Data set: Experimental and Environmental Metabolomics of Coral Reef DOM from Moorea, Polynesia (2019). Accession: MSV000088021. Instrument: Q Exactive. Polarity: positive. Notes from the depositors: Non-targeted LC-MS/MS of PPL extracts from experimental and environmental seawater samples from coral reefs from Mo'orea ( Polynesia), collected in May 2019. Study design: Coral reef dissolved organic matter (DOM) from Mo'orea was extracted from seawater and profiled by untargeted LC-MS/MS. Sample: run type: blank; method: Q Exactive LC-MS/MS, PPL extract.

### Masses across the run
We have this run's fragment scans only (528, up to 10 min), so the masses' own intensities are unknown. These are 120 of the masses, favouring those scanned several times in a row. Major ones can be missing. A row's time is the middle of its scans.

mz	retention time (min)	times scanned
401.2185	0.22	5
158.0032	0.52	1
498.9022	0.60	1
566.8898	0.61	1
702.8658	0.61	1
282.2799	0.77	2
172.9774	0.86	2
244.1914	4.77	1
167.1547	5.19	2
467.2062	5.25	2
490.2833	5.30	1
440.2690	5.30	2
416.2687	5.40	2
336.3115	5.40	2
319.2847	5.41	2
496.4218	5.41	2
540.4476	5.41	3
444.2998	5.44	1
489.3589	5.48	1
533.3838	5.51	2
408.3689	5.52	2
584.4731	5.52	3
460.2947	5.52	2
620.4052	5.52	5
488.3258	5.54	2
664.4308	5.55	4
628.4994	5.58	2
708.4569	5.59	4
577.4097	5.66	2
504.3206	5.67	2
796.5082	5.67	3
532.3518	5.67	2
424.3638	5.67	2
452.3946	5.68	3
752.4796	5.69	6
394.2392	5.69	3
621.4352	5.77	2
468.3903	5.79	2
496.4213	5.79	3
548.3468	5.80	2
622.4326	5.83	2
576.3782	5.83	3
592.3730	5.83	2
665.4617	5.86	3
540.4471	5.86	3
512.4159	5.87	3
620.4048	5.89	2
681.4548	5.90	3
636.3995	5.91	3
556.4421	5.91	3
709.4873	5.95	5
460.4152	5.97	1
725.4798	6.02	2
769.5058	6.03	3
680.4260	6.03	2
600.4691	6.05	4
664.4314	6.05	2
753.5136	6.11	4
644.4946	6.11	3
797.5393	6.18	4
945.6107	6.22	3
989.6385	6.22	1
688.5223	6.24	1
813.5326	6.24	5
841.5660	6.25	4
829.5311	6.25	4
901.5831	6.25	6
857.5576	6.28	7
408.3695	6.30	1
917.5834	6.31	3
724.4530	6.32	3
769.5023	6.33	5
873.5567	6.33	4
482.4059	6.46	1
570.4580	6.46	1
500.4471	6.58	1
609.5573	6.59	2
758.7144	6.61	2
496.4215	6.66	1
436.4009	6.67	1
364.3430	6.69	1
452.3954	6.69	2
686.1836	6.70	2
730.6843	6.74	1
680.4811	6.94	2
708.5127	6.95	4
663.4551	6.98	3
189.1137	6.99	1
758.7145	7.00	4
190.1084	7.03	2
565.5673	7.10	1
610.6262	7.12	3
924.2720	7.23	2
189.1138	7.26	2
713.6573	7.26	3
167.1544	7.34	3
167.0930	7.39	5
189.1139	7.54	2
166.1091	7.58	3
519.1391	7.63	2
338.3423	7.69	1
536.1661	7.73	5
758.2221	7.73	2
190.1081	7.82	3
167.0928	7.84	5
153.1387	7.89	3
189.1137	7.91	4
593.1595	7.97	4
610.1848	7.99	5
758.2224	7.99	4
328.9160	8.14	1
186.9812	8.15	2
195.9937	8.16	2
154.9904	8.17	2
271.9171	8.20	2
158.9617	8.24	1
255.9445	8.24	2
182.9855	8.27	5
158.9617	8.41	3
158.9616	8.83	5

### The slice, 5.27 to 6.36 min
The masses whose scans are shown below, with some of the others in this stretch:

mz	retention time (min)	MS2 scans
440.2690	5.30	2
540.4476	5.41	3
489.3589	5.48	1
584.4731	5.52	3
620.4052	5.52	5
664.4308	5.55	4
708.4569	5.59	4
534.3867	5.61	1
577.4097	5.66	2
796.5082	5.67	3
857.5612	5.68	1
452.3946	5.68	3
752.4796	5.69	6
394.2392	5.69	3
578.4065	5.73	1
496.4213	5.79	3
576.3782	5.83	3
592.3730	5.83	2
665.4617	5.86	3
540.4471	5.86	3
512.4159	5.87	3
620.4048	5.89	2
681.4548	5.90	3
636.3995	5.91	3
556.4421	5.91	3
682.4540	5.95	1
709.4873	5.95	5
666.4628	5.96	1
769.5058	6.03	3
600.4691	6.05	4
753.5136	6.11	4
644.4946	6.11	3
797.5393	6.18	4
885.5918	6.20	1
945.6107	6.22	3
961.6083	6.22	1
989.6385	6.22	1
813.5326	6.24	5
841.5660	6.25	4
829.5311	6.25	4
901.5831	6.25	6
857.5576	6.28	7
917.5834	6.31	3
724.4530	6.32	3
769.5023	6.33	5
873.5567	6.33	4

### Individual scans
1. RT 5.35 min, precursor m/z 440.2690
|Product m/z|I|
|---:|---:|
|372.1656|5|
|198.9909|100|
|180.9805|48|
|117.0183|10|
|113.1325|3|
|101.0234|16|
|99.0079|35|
[M+NH4]+ of C20H38O7S; best candidate, uncertain: Docusate, CCCCC(CC)COC(=O)CC(C(=O)OCC(CC)CCCC)S(=O)(=O)O.
Assigned peaks: 99.0079 = C4H3O3+; 101.0234 = C4H5O3+; 117.0183 = C4H5O4+; 180.9805 = C4H5O6S+; 198.9909 = C4H7O7S+
Possible structures for C20H38O7S [M+NH4]+ (probability): 0.65 Docusate, CCCCC(CC)COC(=O)CC(C(=O)OCC(CC)CCCC)S(=O)(=O)O; 0.04 1,4-di(octan-3-yloxy)-1,4-dioxobutane-2-sulfonic acid, CCCCCC(CC)OC(=O)CC(C(=O)OC(CC)CCCCC)S(=O)(=O)O; 0.03 1,4-dioctoxy-1,4-dioxobutane-2-sulfonic acid, CCCCCCCCOC(=O)CC(C(=O)OCCCCCCCC)S(=O)(=O)O; 0.28 not listed

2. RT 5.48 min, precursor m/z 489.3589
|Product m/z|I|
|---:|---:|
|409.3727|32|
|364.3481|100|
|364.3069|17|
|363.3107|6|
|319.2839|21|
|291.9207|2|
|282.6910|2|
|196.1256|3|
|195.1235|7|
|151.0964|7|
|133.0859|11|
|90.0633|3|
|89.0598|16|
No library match. No confident formula. By mass alone: 89.0598 C4H9O2+.

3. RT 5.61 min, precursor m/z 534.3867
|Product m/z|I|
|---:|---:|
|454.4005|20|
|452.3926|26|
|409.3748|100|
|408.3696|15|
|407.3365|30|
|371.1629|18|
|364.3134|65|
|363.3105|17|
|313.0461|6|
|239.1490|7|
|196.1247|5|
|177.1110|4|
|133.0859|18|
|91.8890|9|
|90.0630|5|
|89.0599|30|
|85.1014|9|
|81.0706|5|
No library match. No confident formula. By mass alone: 89.0599 C4H9O2+, 85.1014 C6H13+.

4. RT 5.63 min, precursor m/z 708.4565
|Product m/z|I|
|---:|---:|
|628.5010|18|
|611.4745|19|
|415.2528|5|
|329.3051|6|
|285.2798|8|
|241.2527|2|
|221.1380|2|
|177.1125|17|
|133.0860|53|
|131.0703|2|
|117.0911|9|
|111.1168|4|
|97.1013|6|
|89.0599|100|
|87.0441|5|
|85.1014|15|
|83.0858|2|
Ion C32H70NO13S+, likely [M+NH4]+ of C32H66O13S; structure open.
Assigned peaks: 85.1014 = C6H13+; 87.0441 = C4H7O2+; 89.0599 = C4H9O2+; 97.1013 = C7H13+; 117.0911 = C6H13O2+; 177.1125 = C8H17O4+; 285.2798 = C18H37O2+; 329.3051 = C20H41O3+; 415.2528 = C18H39O10+; 611.4745 = C32H67O10+ (H3NO3S lost)
Possible structures for C32H66O13S [M+NH4]+ (probability): 0.50 CCCCCCCCCCCCCCOCCOCCOCCOCCOCCOCCOCCOCCOCCOS(=O)(=O)O; 0.50 not listed

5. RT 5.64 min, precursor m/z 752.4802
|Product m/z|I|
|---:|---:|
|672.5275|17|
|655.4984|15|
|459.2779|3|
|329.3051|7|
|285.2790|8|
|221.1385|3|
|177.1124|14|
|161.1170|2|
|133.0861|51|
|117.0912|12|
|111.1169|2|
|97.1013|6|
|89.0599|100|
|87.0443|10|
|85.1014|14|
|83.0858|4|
[M+NH4]+ of C34H70O14S; a weak lead is CCCCCCCCCCCCCCOCCOCCOCCOCCOCCOCCOCCOCCOCCOCCOS(=O)(=O)O or something close to it.
Assigned peaks: 83.0858 = C6H11+; 85.1014 = C6H13+; 87.0443 = C4H7O2+; 89.0599 = C4H9O2+; 97.1013 = C7H13+; 117.0912 = C6H13O2+; 177.1124 = C8H17O4+; 285.2790 = C18H37O2+; 329.3051 = C20H41O3+; 655.4984 = C34H71O11+ (H3NO3S lost)

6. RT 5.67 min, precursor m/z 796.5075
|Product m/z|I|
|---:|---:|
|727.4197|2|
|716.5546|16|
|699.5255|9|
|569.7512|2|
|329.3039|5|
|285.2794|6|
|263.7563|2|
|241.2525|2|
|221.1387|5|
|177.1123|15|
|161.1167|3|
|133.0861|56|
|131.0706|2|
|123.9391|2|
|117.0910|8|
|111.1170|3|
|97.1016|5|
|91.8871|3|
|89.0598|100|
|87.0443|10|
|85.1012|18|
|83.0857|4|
[M+NH4]+ of C36H74O15S; a weak lead is CCCCCCCCCCCCCCOCCOCCOCCOCCOCCOCCOCCOCCOCCOCCOCCOS(=O)(=O)O or something close to it.
Assigned peaks: 85.1012 = C6H13+; 87.0443 = C4H7O2+; 89.0598 = C4H9O2+; 97.1016 = C7H13+; 117.0910 = C6H13O2+; 177.1123 = C8H17O4+; 221.1387 = C10H21O5+; 285.2794 = C18H37O2+; 699.5255 = C36H75O12+ (H3NO3S lost)

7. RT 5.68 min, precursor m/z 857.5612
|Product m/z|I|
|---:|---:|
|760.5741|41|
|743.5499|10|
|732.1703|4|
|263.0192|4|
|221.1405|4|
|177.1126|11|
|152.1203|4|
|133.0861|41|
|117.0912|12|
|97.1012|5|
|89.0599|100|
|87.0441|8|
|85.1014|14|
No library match. No confident formula. By mass alone: 117.0912 C6H13O2+, 97.1012 C7H13+, 89.0599 C4H9O2+, 87.0441 C4H7O2+, 85.1014 C6H13+.

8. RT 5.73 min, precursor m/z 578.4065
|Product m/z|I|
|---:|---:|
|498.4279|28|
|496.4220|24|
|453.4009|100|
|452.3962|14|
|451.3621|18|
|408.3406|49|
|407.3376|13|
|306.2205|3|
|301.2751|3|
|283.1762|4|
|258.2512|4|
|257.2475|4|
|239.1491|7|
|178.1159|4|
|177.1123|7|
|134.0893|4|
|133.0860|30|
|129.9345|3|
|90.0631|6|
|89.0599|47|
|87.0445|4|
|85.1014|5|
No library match. No confident formula. By mass alone: 89.0599 C4H9O2+, 85.1014 C6H13+.

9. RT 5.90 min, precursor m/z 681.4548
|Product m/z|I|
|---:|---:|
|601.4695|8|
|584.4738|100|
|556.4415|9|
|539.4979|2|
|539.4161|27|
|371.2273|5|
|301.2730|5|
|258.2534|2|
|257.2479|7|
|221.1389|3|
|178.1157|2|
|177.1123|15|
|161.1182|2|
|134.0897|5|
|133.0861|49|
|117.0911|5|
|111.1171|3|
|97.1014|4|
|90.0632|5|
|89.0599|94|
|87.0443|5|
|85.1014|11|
Ion formula probably C30H69N2O12S+. Another ion of the same compound would help confirm this.
Assigned peaks: 85.1014 = C6H13+; 87.0443 = C4H7O2+; 89.0599 = C4H9O2+; 97.1014 = C7H13+; 117.0911 = C6H13O2+; 177.1123 = C8H17O4+; 257.2479 = C16H33O2+; 301.2730 = C18H37O3+; 371.2273 = C16H35O9+; 539.4161 = C28H59O9+

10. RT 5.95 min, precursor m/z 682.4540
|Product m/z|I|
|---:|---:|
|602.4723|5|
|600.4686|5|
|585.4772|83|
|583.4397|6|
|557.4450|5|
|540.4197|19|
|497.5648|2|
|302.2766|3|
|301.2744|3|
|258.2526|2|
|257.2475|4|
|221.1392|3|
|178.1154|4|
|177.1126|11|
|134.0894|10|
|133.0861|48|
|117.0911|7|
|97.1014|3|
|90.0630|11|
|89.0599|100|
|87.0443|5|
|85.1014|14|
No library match. No confident formula. By mass alone: 117.0911 C6H13O2+, 89.0599 C4H9O2+, 85.1014 C6H13+.

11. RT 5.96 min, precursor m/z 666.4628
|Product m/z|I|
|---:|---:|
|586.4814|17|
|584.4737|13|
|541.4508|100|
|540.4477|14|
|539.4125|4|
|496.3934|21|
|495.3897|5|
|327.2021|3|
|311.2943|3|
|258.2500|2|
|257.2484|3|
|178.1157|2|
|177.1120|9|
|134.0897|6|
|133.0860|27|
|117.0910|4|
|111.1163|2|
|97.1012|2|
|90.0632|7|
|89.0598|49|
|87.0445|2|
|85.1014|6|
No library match. No confident formula. By mass alone: 89.0598 C4H9O2+, 85.1014 C6H13+.

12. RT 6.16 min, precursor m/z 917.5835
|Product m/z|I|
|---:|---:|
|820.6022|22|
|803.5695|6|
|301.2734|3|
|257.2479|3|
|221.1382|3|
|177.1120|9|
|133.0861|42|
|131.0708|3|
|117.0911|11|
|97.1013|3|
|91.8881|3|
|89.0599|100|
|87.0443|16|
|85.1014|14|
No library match. No confident formula. By mass alone: 117.0911 C6H13O2+, 89.0599 C4H9O2+, 87.0443 C4H7O2+, 85.1014 C6H13+.

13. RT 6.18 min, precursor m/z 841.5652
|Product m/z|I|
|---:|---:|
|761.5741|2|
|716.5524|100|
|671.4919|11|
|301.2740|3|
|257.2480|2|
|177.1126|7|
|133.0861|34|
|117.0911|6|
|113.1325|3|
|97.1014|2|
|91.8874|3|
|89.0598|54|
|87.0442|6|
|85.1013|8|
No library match. No confident formula. By mass alone: 117.0911 C6H13O2+, 89.0598 C4H9O2+, 87.0442 C4H7O2+, 85.1013 C6H13+.

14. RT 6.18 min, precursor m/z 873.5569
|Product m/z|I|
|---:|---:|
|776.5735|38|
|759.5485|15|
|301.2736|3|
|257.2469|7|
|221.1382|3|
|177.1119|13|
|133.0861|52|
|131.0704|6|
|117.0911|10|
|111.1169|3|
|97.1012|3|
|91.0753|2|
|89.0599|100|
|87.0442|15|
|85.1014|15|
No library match. No confident formula. By mass alone: 131.0704 C6H11O3+, 117.0911 C6H13O2+, 89.0599 C4H9O2+, 87.0442 C4H7O2+, 85.1014 C6H13+.

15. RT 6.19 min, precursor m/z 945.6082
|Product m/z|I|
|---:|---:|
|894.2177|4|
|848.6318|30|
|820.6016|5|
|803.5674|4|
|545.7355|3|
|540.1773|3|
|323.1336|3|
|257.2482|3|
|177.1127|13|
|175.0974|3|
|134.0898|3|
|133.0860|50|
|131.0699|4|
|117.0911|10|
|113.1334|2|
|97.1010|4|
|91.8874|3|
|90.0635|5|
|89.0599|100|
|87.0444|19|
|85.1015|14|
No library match. No confident formula. By mass alone: 117.0911 C6H13O2+, 89.0599 C4H9O2+, 87.0444 C4H7O2+, 85.1015 C6H13+.

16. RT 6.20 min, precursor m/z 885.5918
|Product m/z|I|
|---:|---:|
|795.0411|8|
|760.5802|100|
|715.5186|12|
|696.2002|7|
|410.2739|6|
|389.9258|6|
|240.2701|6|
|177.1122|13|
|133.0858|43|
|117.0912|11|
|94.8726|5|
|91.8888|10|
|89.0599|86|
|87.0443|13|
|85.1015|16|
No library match. No confident formula. By mass alone: 117.0912 C6H13O2+, 89.0599 C4H9O2+, 87.0443 C4H7O2+, 85.1015 C6H13+.

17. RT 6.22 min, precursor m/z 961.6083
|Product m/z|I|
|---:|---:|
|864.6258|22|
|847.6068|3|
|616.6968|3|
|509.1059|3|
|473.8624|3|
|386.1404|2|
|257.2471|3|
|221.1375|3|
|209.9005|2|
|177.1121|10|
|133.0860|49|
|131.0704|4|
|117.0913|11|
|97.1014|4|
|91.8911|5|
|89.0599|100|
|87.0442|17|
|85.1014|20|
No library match. No confident formula. By mass alone: 117.0913 C6H13O2+, 89.0599 C4H9O2+, 87.0442 C4H7O2+, 85.1014 C6H13+.

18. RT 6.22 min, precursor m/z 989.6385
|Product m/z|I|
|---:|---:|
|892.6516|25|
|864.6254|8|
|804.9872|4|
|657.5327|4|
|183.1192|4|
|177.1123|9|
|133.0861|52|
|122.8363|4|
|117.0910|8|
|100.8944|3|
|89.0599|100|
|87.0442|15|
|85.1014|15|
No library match. No confident formula. By mass alone: 117.0910 C6H13O2+, 89.0599 C4H9O2+, 87.0442 C4H7O2+, 85.1014 C6H13+.

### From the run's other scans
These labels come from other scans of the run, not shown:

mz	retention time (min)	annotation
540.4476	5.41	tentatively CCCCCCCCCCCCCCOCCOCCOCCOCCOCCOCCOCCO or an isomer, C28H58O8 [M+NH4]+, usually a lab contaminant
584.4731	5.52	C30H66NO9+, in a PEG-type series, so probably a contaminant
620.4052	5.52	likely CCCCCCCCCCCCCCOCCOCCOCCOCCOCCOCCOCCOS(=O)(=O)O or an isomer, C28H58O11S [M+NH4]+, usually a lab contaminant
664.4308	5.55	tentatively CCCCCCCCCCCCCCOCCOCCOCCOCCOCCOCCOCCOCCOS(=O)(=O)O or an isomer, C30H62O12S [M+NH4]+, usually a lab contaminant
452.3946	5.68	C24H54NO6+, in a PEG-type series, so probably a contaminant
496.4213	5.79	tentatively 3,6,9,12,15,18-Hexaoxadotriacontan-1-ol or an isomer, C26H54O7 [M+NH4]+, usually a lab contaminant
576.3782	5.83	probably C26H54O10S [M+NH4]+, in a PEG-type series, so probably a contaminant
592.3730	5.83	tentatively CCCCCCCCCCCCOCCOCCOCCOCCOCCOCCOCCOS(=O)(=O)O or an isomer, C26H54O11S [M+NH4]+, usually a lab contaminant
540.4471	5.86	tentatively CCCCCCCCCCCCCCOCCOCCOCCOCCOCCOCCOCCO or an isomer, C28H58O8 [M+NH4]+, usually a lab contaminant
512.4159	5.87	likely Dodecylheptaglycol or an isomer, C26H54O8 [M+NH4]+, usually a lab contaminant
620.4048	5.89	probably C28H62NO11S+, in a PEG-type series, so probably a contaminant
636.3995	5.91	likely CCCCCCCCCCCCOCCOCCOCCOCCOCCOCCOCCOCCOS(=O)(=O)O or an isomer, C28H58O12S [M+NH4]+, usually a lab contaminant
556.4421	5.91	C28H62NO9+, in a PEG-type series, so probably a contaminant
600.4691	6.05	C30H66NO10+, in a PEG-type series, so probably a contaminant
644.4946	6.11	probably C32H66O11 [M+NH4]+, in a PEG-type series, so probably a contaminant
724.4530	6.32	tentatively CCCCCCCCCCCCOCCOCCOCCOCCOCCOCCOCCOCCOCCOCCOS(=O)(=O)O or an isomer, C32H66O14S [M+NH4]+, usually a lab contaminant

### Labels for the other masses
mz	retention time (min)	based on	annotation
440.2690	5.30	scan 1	tentatively Docusate, C20H38O7S [M+NH4]+, usually a lab contaminant
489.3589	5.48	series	likely an ethoxylated polymer, one of a series 44.026 Da apart in neutral mass
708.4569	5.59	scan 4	probably C32H66O13S [M+NH4]+, in a PEG-type series, so probably a contaminant
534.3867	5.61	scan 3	not assigned
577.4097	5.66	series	likely an ethoxylated polymer, one of a series 44.026 Da apart in neutral mass
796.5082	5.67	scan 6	tentatively CCCCCCCCCCCCCCOCCOCCOCCOCCOCCOCCOCCOCCOCCOCCOCCOS(=O)(=O)O or an isomer, C36H74O15S [M+NH4]+, usually a lab contaminant
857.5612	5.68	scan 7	not assigned
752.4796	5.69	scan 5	tentatively CCCCCCCCCCCCCCOCCOCCOCCOCCOCCOCCOCCOCCOCCOCCOS(=O)(=O)O or an isomer, C34H70O14S [M+NH4]+, usually a lab contaminant
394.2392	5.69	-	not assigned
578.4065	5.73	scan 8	not assigned
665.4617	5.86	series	likely an ethoxylated polymer, one of a series 44.026 Da apart in neutral mass
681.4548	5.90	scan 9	tentatively C30H69N2O12S+
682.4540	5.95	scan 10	not assigned
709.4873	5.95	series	likely an ethoxylated polymer, one of a series 44.026 Da apart in neutral mass
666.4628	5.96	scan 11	not assigned
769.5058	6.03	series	likely an ethoxylated polymer, one of a series 44.026 Da apart in neutral mass
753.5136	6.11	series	likely an ethoxylated polymer, one of a series 44.026 Da apart in neutral mass
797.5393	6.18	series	likely an ethoxylated polymer, one of a series 44.026 Da apart in neutral mass
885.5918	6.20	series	likely an ethoxylated polymer, one of a series 44.026 Da apart in neutral mass
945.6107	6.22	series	likely an ethoxylated polymer, one of a series 44.026 Da apart in neutral mass
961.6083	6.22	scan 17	not assigned
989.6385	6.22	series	likely an ethoxylated polymer, one of a series 44.026 Da apart in neutral mass
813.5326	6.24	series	likely an ethoxylated polymer, one of a series 44.026 Da apart in neutral mass
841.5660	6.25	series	likely an ethoxylated polymer, one of a series 44.026 Da apart in neutral mass
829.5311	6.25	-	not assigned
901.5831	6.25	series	likely an ethoxylated polymer, one of a series 44.026 Da apart in neutral mass
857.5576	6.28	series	likely an ethoxylated polymer, one of a series 44.026 Da apart in neutral mass
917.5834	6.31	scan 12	not assigned
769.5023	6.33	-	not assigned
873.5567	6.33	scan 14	not assigned